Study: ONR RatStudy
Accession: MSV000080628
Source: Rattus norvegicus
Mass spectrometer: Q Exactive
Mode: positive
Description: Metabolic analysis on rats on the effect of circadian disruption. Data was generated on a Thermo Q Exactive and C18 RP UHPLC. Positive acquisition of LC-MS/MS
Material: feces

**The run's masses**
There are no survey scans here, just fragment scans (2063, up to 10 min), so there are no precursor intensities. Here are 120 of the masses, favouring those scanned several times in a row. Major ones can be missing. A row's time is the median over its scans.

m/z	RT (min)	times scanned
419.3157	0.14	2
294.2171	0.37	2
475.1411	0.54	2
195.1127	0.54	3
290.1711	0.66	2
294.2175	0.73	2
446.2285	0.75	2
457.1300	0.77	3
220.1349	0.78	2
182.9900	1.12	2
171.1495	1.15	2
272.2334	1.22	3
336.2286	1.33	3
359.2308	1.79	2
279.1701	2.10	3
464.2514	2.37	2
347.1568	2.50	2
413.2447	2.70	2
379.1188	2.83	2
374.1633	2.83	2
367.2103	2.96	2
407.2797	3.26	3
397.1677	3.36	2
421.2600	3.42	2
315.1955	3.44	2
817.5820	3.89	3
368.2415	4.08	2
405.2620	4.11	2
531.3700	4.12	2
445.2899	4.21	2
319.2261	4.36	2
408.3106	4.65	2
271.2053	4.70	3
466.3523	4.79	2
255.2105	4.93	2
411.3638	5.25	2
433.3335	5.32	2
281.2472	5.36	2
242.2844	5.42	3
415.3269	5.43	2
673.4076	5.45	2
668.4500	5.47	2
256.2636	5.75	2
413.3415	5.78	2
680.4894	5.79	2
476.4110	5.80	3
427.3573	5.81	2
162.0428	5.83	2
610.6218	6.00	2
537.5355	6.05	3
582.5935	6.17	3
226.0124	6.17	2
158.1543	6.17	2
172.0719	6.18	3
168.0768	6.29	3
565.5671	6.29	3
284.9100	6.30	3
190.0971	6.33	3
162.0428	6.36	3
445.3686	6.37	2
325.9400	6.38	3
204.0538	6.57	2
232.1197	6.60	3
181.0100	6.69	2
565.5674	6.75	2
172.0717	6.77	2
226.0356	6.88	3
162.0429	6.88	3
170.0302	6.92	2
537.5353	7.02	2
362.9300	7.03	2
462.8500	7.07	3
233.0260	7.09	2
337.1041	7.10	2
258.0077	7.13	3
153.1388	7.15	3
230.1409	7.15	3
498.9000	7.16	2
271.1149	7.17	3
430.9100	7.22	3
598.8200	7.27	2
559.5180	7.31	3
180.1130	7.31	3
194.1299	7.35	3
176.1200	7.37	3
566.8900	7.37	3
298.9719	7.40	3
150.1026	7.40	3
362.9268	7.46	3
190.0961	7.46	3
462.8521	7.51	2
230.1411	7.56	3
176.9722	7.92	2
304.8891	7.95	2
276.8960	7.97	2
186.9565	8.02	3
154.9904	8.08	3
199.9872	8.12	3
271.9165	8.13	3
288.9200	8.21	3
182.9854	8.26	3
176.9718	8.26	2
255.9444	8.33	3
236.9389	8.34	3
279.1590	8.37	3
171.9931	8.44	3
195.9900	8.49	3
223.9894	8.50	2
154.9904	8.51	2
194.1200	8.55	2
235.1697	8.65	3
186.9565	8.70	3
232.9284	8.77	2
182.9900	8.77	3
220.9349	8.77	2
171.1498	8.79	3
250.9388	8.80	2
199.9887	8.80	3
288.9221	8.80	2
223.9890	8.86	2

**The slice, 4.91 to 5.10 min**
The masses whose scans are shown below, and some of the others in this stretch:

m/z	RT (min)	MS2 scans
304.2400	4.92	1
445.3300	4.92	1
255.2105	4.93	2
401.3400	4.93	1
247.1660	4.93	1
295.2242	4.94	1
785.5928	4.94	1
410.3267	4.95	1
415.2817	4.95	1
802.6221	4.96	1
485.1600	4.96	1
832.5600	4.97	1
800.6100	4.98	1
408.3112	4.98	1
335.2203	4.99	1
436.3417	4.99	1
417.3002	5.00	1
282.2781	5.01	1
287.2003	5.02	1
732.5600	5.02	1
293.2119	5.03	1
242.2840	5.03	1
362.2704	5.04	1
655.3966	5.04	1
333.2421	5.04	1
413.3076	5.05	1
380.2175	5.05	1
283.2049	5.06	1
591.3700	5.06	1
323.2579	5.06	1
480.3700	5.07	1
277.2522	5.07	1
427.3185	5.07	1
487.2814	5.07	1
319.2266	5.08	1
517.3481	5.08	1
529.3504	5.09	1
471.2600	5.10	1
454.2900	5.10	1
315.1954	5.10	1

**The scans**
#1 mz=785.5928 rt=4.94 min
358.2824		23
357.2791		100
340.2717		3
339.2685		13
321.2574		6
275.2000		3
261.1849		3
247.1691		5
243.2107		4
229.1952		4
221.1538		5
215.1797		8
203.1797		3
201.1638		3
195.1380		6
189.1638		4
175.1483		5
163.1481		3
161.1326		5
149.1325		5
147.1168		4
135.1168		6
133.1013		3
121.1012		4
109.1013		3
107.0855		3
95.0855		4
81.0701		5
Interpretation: Composition C48H81O8+; not identified further. Likely class: Steroids and steroid derivatives.
Assigned peaks: 357.2791 = C24H37O2+; 339.2685 = C24H35O+; 321.2574 = C24H33+; 247.1691 = C16H23O2+; 243.2107 = C18H27+; 229.1952 = C17H25+; 221.1538 = C14H21O2+; 215.1797 = C16H23+; 195.1380 = C12H19O2+; 189.1638 = C14H21+; 175.1483 = C13H19+; 161.1326 = C12H17+; 149.1325 = C11H17+; 135.1168 = C10H15+; 95.0855 = C7H11+; 81.0701 = C6H9+

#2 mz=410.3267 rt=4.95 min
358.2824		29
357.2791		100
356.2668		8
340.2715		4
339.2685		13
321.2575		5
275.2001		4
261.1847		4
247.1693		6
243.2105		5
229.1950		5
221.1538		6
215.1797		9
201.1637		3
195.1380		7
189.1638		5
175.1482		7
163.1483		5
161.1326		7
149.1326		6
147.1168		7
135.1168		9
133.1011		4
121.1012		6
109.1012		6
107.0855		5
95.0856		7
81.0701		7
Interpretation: Level 2: Deoxycholic acid | C24H40O4 | [M+NH4]+ | CC(CCC(=O)O)C1CCC2C3CCC4CC(O)CCC4(C)C3CC(O)C12C Ambiguous: ChenoDeoxyCholic acid (CC(CCC(=O)O)C1CCC2C3C(O)CC4CC(O)CCC4(C)C3CCC12C) fits too.
Assigned peaks: 357.2791 = C24H37O2+; 339.2685 = C24H35O+; 321.2575 = C24H33+; 221.1538 = C14H21O2+; 215.1797 = C16H23+; 201.1637 = C15H21+; 195.1380 = C12H19O2+; 189.1638 = C14H21+; 175.1482 = C13H19+; 163.1483 = C12H19+; 161.1326 = C12H17+; 149.1326 = C11H17+; 147.1168 = C11H15+; 135.1168 = C10H15+; 133.1011 = C10H13+; 121.1012 = C9H13+; 109.1012 = C8H13+; 107.0855 = C8H11+; 95.0856 = C7H11+; 81.0701 = C6H9+

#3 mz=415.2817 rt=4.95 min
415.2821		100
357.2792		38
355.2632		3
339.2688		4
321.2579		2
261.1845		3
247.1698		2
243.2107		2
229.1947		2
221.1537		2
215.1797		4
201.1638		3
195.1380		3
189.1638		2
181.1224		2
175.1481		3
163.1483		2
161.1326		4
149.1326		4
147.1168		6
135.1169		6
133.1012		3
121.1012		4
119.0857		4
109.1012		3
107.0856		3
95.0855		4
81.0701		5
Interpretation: Elutes with scan 2, and the two masses fit one molecule, C24H40O4, as [M+NH4]+ there and [M+Na]+ here. Without that clue: Likely ChenoDeoxyCholic acid, CC(CCC(=O)O)C1CCC2C3C(O)CC4CC(O)CCC4(C)C3CCC12C or a close isomer (C24H40O4, [M+Na]+).
Assigned peaks: 415.2821 = C24H40NaO4+ precursor; 339.2688 = C24H35O+; 247.1698 = C16H23O2+; 243.2107 = C18H27+; 229.1947 = C17H25+; 221.1537 = C14H21O2+; 215.1797 = C16H23+; 201.1638 = C15H21+; 195.1380 = C12H19O2+; 189.1638 = C14H21+; 181.1224 = C11H17O2+; 175.1481 = C13H19+; 163.1483 = C12H19+; 161.1326 = C12H17+; 149.1326 = C11H17+; 147.1168 = C11H15+; 135.1169 = C10H15+; 133.1012 = C10H13+; 121.1012 = C9H13+; 119.0857 = C9H11+; 109.1012 = C8H13+; 107.0856 = C8H11+; 95.0855 = C7H11+; 81.0701 = C6H9+

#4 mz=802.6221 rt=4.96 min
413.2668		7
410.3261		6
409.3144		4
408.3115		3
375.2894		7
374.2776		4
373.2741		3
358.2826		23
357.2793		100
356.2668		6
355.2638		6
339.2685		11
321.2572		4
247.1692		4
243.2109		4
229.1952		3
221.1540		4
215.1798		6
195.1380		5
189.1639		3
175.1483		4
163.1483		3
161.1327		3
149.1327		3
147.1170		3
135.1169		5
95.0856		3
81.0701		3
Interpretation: Comes out with scan 2, and together they fit one molecule, C24H40O4, as [M+NH4]+ there and [2M+NH4]+ here. That would make the ion C48H84NO8+.
Assigned peaks: 413.2668 = C26H37O4+; 410.3261 = C24H44NO4+; 375.2894 = C24H39O3+; 357.2793 = C24H37O2+; 355.2638 = C24H35O2+; 339.2685 = C24H35O+; 321.2572 = C24H33+; 221.1540 = C14H21O2+; 215.1798 = C16H23+; 195.1380 = C12H19O2+; 135.1169 = C10H15+

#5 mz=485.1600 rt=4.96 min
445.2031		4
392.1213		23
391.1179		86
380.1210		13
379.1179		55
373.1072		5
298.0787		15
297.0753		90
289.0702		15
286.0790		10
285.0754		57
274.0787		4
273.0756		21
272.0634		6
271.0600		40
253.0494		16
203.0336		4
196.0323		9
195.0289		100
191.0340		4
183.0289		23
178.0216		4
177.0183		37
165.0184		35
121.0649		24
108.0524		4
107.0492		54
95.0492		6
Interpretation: Likely formula C29H24O7 ([M+H]+, ion C29H25O7+). Likely class: Diarylheptanoids.
Assigned peaks: 391.1179 = C23H19O6+; 379.1179 = C22H19O6+; 373.1072 = C23H17O5+; 297.0753 = C17H13O5+; 289.0702 = C15H13O6+; 285.0754 = C16H13O5+; 273.0756 = C15H13O5+; 271.0600 = C15H11O5+; 253.0494 = C15H9O4+; 203.0336 = C11H7O4+; 195.0289 = C9H7O5+; 183.0289 = C8H7O5+; 177.0183 = C9H5O4+; 165.0184 = C8H5O4+; 121.0649 = C8H9O+; 107.0492 = C7H7O+; 95.0492 = C6H7O+

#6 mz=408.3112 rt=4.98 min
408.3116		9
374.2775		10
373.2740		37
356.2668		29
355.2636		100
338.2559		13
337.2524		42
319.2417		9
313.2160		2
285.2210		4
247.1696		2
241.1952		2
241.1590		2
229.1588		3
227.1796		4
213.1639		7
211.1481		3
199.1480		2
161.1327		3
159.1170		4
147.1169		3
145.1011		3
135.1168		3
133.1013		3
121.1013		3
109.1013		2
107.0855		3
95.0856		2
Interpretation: Composition C24H42NO4+; not identified further. Likely class: Steroids and steroid derivatives.
Assigned peaks: 408.3116 = C24H42NO4+ precursor; 373.2740 = C24H37O3+; 355.2636 = C24H35O2+; 337.2524 = C24H33O+; 319.2417 = C24H31+; 213.1639 = C16H21+

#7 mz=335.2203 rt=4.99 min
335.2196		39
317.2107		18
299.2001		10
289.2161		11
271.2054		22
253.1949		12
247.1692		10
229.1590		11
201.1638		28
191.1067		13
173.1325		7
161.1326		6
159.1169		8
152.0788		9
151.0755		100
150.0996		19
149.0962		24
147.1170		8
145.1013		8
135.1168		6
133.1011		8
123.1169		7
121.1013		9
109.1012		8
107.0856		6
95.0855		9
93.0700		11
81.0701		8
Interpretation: Composition C20H31O4+; not identified further.
Assigned peaks: 335.2196 = C20H31O4+ precursor; 317.2107 = C20H29O3+; 299.2001 = C20H27O2+; 289.2161 = C19H29O2+; 271.2054 = C19H27O+; 253.1949 = C19H25+; 247.1692 = C16H23O2+; 229.1590 = C16H21O+; 201.1638 = C15H21+; 191.1067 = C12H15O2+; 173.1325 = C13H17+; 161.1326 = C12H17+; 159.1169 = C12H15+; 151.0755 = C9H11O2+; 149.0962 = C10H13O+; 147.1170 = C11H15+; 145.1013 = C11H13+; 135.1168 = C10H15+; 133.1011 = C10H13+; 123.1169 = C9H15+; 121.1013 = C9H13+; 109.1012 = C8H13+; 107.0856 = C8H11+; 95.0855 = C7H11+; 93.0700 = C7H9+; 81.0701 = C6H9+

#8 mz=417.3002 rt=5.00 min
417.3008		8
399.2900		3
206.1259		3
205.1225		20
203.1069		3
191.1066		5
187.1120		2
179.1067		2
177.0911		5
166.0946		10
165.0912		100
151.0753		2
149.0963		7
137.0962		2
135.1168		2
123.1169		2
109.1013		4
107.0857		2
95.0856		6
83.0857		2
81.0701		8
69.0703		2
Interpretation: Composition C26H41O4+; not identified further.
Assigned peaks: 417.3008 = C26H41O4+ precursor; 205.1225 = C13H17O2+; 191.1066 = C12H15O2+; 177.0911 = C11H13O2+; 165.0912 = C10H13O2+; 149.0963 = C10H13O+; 95.0856 = C7H11+; 81.0701 = C6H9+

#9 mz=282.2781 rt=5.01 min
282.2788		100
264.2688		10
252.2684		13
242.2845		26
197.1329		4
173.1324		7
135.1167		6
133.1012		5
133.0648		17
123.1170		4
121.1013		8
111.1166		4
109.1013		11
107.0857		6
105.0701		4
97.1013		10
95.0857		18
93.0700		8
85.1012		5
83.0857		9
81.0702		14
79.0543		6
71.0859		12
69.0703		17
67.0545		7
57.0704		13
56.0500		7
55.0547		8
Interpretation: Composition C18H36NO+; not identified further.
Assigned peaks: 282.2788 = C18H36NO+ precursor; 264.2688 = C18H34N+; 252.2684 = C17H34N+; 135.1167 = C10H15+; 133.1012 = C10H13+; 123.1170 = C9H15+; 121.1013 = C9H13+; 111.1166 = C8H15+; 109.1013 = C8H13+; 107.0857 = C8H11+; 105.0701 = C8H9+; 97.1013 = C7H13+; 95.0857 = C7H11+; 93.0700 = C7H9+; 85.1012 = C6H13+; 83.0857 = C6H11+; 81.0702 = C6H9+; 79.0543 = C6H7+; 71.0859 = C5H11+; 69.0703 = C5H9+; 67.0545 = C5H7+; 57.0704 = C4H9+; 56.0500 = C3H6N+; 55.0547 = C4H7+

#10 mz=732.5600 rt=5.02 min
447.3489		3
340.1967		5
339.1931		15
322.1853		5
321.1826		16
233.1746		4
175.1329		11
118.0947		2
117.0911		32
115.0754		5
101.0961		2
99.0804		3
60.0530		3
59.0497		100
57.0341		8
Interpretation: Fragments with one fitting formula: 59.0497 C3H7O+, 57.0341 C3H5O+.

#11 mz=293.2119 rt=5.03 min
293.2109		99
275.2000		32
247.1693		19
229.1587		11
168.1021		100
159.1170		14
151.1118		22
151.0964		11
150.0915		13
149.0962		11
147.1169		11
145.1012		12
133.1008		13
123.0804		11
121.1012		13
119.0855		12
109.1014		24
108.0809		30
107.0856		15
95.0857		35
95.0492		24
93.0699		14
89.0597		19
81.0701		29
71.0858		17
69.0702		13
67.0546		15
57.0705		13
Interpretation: Composition C18H29O3+; not identified further.
Assigned peaks: 293.2109 = C18H29O3+ precursor; 275.2000 = C18H27O2+; 247.1693 = C16H23O2+; 229.1587 = C16H21O+; 159.1170 = C12H15+; 151.1118 = C10H15O+; 149.0962 = C10H13O+; 147.1169 = C11H15+; 145.1012 = C11H13+; 133.1008 = C10H13+; 123.0804 = C8H11O+; 121.1012 = C9H13+; 119.0855 = C9H11+; 109.1014 = C8H13+; 107.0856 = C8H11+; 95.0857 = C7H11+; 95.0492 = C6H7O+; 93.0699 = C7H9+; 81.0701 = C6H9+; 71.0858 = C5H11+; 69.0702 = C5H9+; 67.0546 = C5H7+; 57.0705 = C4H9+

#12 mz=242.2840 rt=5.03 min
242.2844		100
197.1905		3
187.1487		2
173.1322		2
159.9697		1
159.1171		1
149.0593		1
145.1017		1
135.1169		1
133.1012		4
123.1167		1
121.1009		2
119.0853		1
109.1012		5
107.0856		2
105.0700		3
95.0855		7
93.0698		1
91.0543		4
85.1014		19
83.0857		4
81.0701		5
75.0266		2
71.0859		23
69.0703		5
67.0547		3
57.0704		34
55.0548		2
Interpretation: Composition C16H36N+; not identified further. Likely class: Organonitrogen compounds.
Assigned peaks: 242.2844 = C16H36N+ precursor; 85.1014 = C6H13+; 83.0857 = C6H11+; 71.0859 = C5H11+; 69.0703 = C5H9+; 57.0704 = C4H9+; 55.0548 = C4H7+

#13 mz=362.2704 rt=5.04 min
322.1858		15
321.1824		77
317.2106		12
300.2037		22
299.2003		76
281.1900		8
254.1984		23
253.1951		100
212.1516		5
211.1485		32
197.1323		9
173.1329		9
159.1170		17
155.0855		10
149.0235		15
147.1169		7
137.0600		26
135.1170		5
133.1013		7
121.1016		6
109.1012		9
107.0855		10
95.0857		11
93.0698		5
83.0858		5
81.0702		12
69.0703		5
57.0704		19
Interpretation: Likely formula C22H32O3 ([M+NH4]+, ion C22H36NO3+). Likely class: Prenol lipids.
Assigned peaks: 317.2106 = C20H29O3+; 299.2003 = C20H27O2+; 281.1900 = C20H25O+; 253.1951 = C19H25+; 197.1323 = C15H17+; 173.1329 = C13H17+; 159.1170 = C12H15+; 155.0855 = C12H11+; 149.0235 = C8H5O3+; 147.1169 = C11H15+; 137.0600 = C8H9O2+; 135.1170 = C10H15+; 133.1013 = C10H13+; 121.1016 = C9H13+; 109.1012 = C8H13+; 107.0855 = C8H11+; 95.0857 = C7H11+; 93.0698 = C7H9+; 83.0858 = C6H11+; 81.0702 = C6H9+; 69.0703 = C5H9+; 57.0704 = C4H9+
Candidates for C22H32O3 [M+NH4]+, with the chance of each: 7beta-ethoxycallitirisic acid, CCOC1CC2C(C)(C(=O)O)CCCC2(C)c2ccc(C(C)C)cc21: 23%; CCOC(=O)C1(C)CCCC2(C)c3ccc(C(C)C)cc3C(O)CC12: 7%; other: 70%

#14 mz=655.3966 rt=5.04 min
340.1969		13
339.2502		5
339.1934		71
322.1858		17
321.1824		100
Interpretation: Tentative composition C40H56NaO6+.
Assigned peaks: 339.2502 = C18H36NaO4+; 321.1824 = C20H26NaO2+

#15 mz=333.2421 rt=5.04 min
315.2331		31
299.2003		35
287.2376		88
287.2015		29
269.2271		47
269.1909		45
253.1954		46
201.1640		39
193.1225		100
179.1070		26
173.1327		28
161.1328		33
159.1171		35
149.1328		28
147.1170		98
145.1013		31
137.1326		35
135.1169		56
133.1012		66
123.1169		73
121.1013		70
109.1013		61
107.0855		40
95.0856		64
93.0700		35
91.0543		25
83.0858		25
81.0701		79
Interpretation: Likely formula C21H32O3 ([M+H]+, ion C21H33O3+).
Assigned peaks: 315.2331 = C21H31O2+; 299.2003 = C20H27O2+; 287.2376 = C20H31O+; 287.2015 = C19H27O2+; 269.2271 = C20H29+; 269.1909 = C19H25O+; 253.1954 = C19H25+; 201.1640 = C15H21+; 193.1225 = C12H17O2+; 179.1070 = C11H15O2+; 173.1327 = C13H17+; 161.1328 = C12H17+; 159.1171 = C12H15+; 149.1328 = C11H17+; 147.1170 = C11H15+; 145.1013 = C11H13+; 137.1326 = C10H17+; 135.1169 = C10H15+; 133.1012 = C10H13+; 123.1169 = C9H15+; 121.1013 = C9H13+; 109.1013 = C8H13+; 107.0855 = C8H11+; 95.0856 = C7H11+; 93.0700 = C7H9+; 91.0543 = C7H7+; 83.0858 = C6H11+; 81.0701 = C6H9+
Candidates for C21H32O3 [M+H]+, with the chance of each: C=C1CC23CCC4C(C)(C(=O)O)CCCC4(C)C2CCC1(OC)C3: 11%; CC1C2C3CC4(CC32C)C(O)CC2C(C)(C(=O)O)CCCC2(C)C14: 5%; C=C1CC23CCC4C(C)(C(=O)O)CCCC4(C)C2C(C)CC1C3O: 4%; other: 80%

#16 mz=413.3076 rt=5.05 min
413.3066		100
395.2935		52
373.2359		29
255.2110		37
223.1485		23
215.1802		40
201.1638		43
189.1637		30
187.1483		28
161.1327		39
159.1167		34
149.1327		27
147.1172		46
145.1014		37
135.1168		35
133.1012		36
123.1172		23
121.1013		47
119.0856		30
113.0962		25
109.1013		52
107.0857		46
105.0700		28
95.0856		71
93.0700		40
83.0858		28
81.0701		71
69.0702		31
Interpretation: Tentative composition C27H41O3+. A better scan would help confirm this.
Assigned peaks: 413.3066 = C27H41O3+ precursor; 395.2935 = C27H39O2+; 255.2110 = C19H27+; 223.1485 = C17H19+; 215.1802 = C16H23+; 201.1638 = C15H21+; 189.1637 = C14H21+; 187.1483 = C14H19+; 161.1327 = C12H17+; 159.1167 = C12H15+; 149.1327 = C11H17+; 147.1172 = C11H15+; 145.1014 = C11H13+; 135.1168 = C10H15+; 133.1012 = C10H13+; 123.1172 = C9H15+; 121.1013 = C9H13+; 119.0856 = C9H11+; 113.0962 = C7H13O+; 109.1013 = C8H13+; 107.0857 = C8H11+; 105.0700 = C8H9+; 95.0856 = C7H11+; 93.0700 = C7H9+; 83.0858 = C6H11+; 81.0701 = C6H9+; 69.0702 = C5H9+

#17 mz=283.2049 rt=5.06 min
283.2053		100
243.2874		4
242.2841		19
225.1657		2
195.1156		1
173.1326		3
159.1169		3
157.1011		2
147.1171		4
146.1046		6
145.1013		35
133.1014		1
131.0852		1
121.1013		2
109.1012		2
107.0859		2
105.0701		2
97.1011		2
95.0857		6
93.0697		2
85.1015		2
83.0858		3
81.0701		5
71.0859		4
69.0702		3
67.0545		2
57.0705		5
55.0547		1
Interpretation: Composition C20H27O+; not identified further.
Assigned peaks: 283.2053 = C20H27O+ precursor; 173.1326 = C13H17+; 159.1169 = C12H15+; 157.1011 = C12H13+; 147.1171 = C11H15+; 145.1013 = C11H13+; 121.1013 = C9H13+; 109.1012 = C8H13+; 107.0859 = C8H11+; 105.0701 = C8H9+; 97.1011 = C7H13+; 95.0857 = C7H11+; 93.0697 = C7H9+; 85.1015 = C6H13+; 83.0858 = C6H11+; 81.0701 = C6H9+; 71.0859 = C5H11+; 69.0702 = C5H9+; 67.0545 = C5H7+; 57.0705 = C4H9+
Candidates for C20H28O2 [M+H-H2O]+, with the chance of each: CC(C)(O)c1ccc2c(c1)CCC1C(C)(C=O)CCCC21C: 13%; dehydroabietic acid, CC(C)c1ccc2c(c1)CCC1C(C)(C(=O)O)CCCC21C: 7%; CC(C)(O)c1ccc2c(c1)CCC1C(C)(C)C(=O)CCC21C: 3%; other: 77%

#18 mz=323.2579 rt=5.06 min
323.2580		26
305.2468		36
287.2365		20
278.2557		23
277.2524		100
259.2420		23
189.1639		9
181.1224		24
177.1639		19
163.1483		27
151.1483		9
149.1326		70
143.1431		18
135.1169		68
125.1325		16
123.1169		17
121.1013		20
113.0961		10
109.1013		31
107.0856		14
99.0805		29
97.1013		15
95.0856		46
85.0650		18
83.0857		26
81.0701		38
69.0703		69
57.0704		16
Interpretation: Likely formula C20H34O3 ([M+H]+, ion C20H35O3+). Likely class: Prenol lipids.
Assigned peaks: 323.2580 = C20H35O3+ precursor; 305.2468 = C20H33O2+; 287.2365 = C20H31O+; 277.2524 = C19H33O+; 259.2420 = C19H31+; 189.1639 = C14H21+; 181.1224 = C11H17O2+; 177.1639 = C13H21+; 163.1483 = C12H19+; 151.1483 = C11H19+; 149.1326 = C11H17+; 143.1431 = C9H19O+; 135.1169 = C10H15+; 125.1325 = C9H17+; 123.1169 = C9H15+; 121.1013 = C9H13+; 113.0961 = C7H13O+; 109.1013 = C8H13+; 107.0856 = C8H11+; 99.0805 = C6H11O+; 97.1013 = C7H13+; 95.0856 = C7H11+; 85.0650 = C5H9O+; 83.0857 = C6H11+; 81.0701 = C6H9+; 69.0703 = C5H9+; 57.0704 = C4H9+
Candidates for C20H34O3 [M+H]+, with the chance of each: Imbricatolic Acid, C=C1CCC2C(C)(C(=O)O)CCCC2(C)C1CCC(C)CCO: 13%; other: 87%

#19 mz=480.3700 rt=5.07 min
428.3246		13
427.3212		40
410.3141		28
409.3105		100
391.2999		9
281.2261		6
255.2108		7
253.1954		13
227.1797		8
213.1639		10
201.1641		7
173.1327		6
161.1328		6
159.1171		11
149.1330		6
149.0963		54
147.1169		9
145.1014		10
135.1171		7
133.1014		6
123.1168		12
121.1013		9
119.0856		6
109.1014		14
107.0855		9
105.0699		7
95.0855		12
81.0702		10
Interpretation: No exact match. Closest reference: trihydroxycholestanoic acid, CC(CCCC(C)C1CCC2C3C(O)CC4CC(O)CCC4(C)C3CC(O)C12C)C(=O)O ([M+NH4]+ 468.3684), shifted by +12.0000 (+C). That gives C28H46O5 ([M+NH4]+). The formula is firmer than the structure.
Assigned peaks: 427.3212 = C28H43O3+; 409.3105 = C28H41O2+; 391.2999 = C28H39O+; 255.2108 = C19H27+; 253.1954 = C19H25+; 227.1797 = C17H23+; 213.1639 = C16H21+; 201.1641 = C15H21+; 173.1327 = C13H17+; 161.1328 = C12H17+; 159.1171 = C12H15+; 147.1169 = C11H15+; 145.1014 = C11H13+; 135.1171 = C10H15+; 133.1014 = C10H13+; 123.1168 = C9H15+; 121.1013 = C9H13+; 119.0856 = C9H11+; 109.1014 = C8H13+; 107.0855 = C8H11+; 105.0699 = C8H9+; 95.0855 = C7H11+; 81.0702 = C6H9+

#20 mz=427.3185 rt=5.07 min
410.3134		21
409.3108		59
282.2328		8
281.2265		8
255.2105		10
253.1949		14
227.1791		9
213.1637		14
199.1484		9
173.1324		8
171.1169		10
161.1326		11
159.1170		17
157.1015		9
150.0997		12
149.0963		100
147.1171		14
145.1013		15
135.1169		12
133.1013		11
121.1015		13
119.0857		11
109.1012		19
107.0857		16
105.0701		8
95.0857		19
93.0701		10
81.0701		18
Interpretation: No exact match. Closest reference: 9-acetyl-17-hydroxy-10,14-dimethyl-20-oxahexacyclo[11.9.0.0<2,10>.0<4,9>.0<14, 19>.0<19,21>]docosane, CC(=O)C12CCCCC1CC1C3CC4OC45CC(O)CCC5(C)C3CCC12C ([M+H-H2O]+ 369.2788), shifted by +58.0419 (+C3H6O). Ion formula C28H43O3+. The formula is firmer than the structure.
Assigned peaks: 409.3108 = C28H41O2+; 227.1791 = C17H23+; 213.1637 = C16H21+; 199.1484 = C15H19+; 173.1324 = C13H17+; 171.1169 = C13H15+; 161.1326 = C12H17+; 159.1170 = C12H15+; 157.1015 = C12H13+; 149.0963 = C10H13O+; 147.1171 = C11H15+; 145.1013 = C11H13+; 135.1169 = C10H15+; 133.1013 = C10H13+; 121.1015 = C9H13+; 119.0857 = C9H11+; 109.1012 = C8H13+; 107.0857 = C8H11+; 105.0701 = C8H9+; 95.0857 = C7H11+; 93.0701 = C7H9+; 81.0701 = C6H9+

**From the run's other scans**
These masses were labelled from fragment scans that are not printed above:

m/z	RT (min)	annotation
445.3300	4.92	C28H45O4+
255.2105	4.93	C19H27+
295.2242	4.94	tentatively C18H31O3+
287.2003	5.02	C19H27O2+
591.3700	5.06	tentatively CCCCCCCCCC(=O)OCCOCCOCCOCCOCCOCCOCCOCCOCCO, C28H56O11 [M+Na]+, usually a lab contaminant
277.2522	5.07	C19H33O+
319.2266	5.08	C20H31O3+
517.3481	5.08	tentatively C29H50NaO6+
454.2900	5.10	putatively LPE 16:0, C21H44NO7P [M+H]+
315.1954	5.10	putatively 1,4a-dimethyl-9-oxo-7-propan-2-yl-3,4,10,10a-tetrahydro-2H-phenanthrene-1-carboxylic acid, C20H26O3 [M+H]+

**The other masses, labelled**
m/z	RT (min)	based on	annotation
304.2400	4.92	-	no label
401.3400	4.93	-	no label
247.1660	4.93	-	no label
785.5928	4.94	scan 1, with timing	probably [2M+H]+ of the molecule that gives 410.3267 (putatively Deoxycholic acid or an isomer)
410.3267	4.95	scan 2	putatively Deoxycholic acid or an isomer, C24H40O4 [M+NH4]+
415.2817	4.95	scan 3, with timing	likely ChenoDeoxyCholic acid or an isomer, C24H40O4 [M+Na]+, though it may just be [M+Na]+ of the molecule that gives 410.3267 (putatively Deoxycholic acid or an isomer)
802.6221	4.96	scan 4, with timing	probably [2M+NH4]+ of the molecule that gives 410.3267 (putatively Deoxycholic acid or an isomer)
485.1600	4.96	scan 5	probably C29H24O7 [M+H]+
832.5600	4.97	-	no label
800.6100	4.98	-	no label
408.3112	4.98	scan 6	C24H42NO4+
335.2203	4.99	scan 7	C20H31O4+
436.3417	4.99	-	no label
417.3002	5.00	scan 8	C26H41O4+
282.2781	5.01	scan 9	C18H36NO+
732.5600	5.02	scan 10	no label
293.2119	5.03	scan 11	C18H29O3+
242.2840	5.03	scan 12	C16H36N+
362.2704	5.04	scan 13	probably C22H32O3 [M+NH4]+
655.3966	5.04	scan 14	tentatively C40H56NaO6+
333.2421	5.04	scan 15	probably C21H32O3 [M+H]+
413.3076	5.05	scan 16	tentatively C27H41O3+
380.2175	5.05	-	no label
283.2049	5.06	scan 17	C20H27O+
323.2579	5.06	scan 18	probably C20H34O3 [M+H]+
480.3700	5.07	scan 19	probably C28H46O5 [M+NH4]+
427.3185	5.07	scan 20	C28H43O3+
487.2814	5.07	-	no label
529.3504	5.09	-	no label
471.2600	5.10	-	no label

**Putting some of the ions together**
- At 4.95 min, 3 masses probably come from one molecule, putatively Deoxycholic acid or an isomer (C24H40O4): 410.3267 [M+NH4]+, 785.5928 [2M+H]+ and 802.6221 [2M+NH4]+.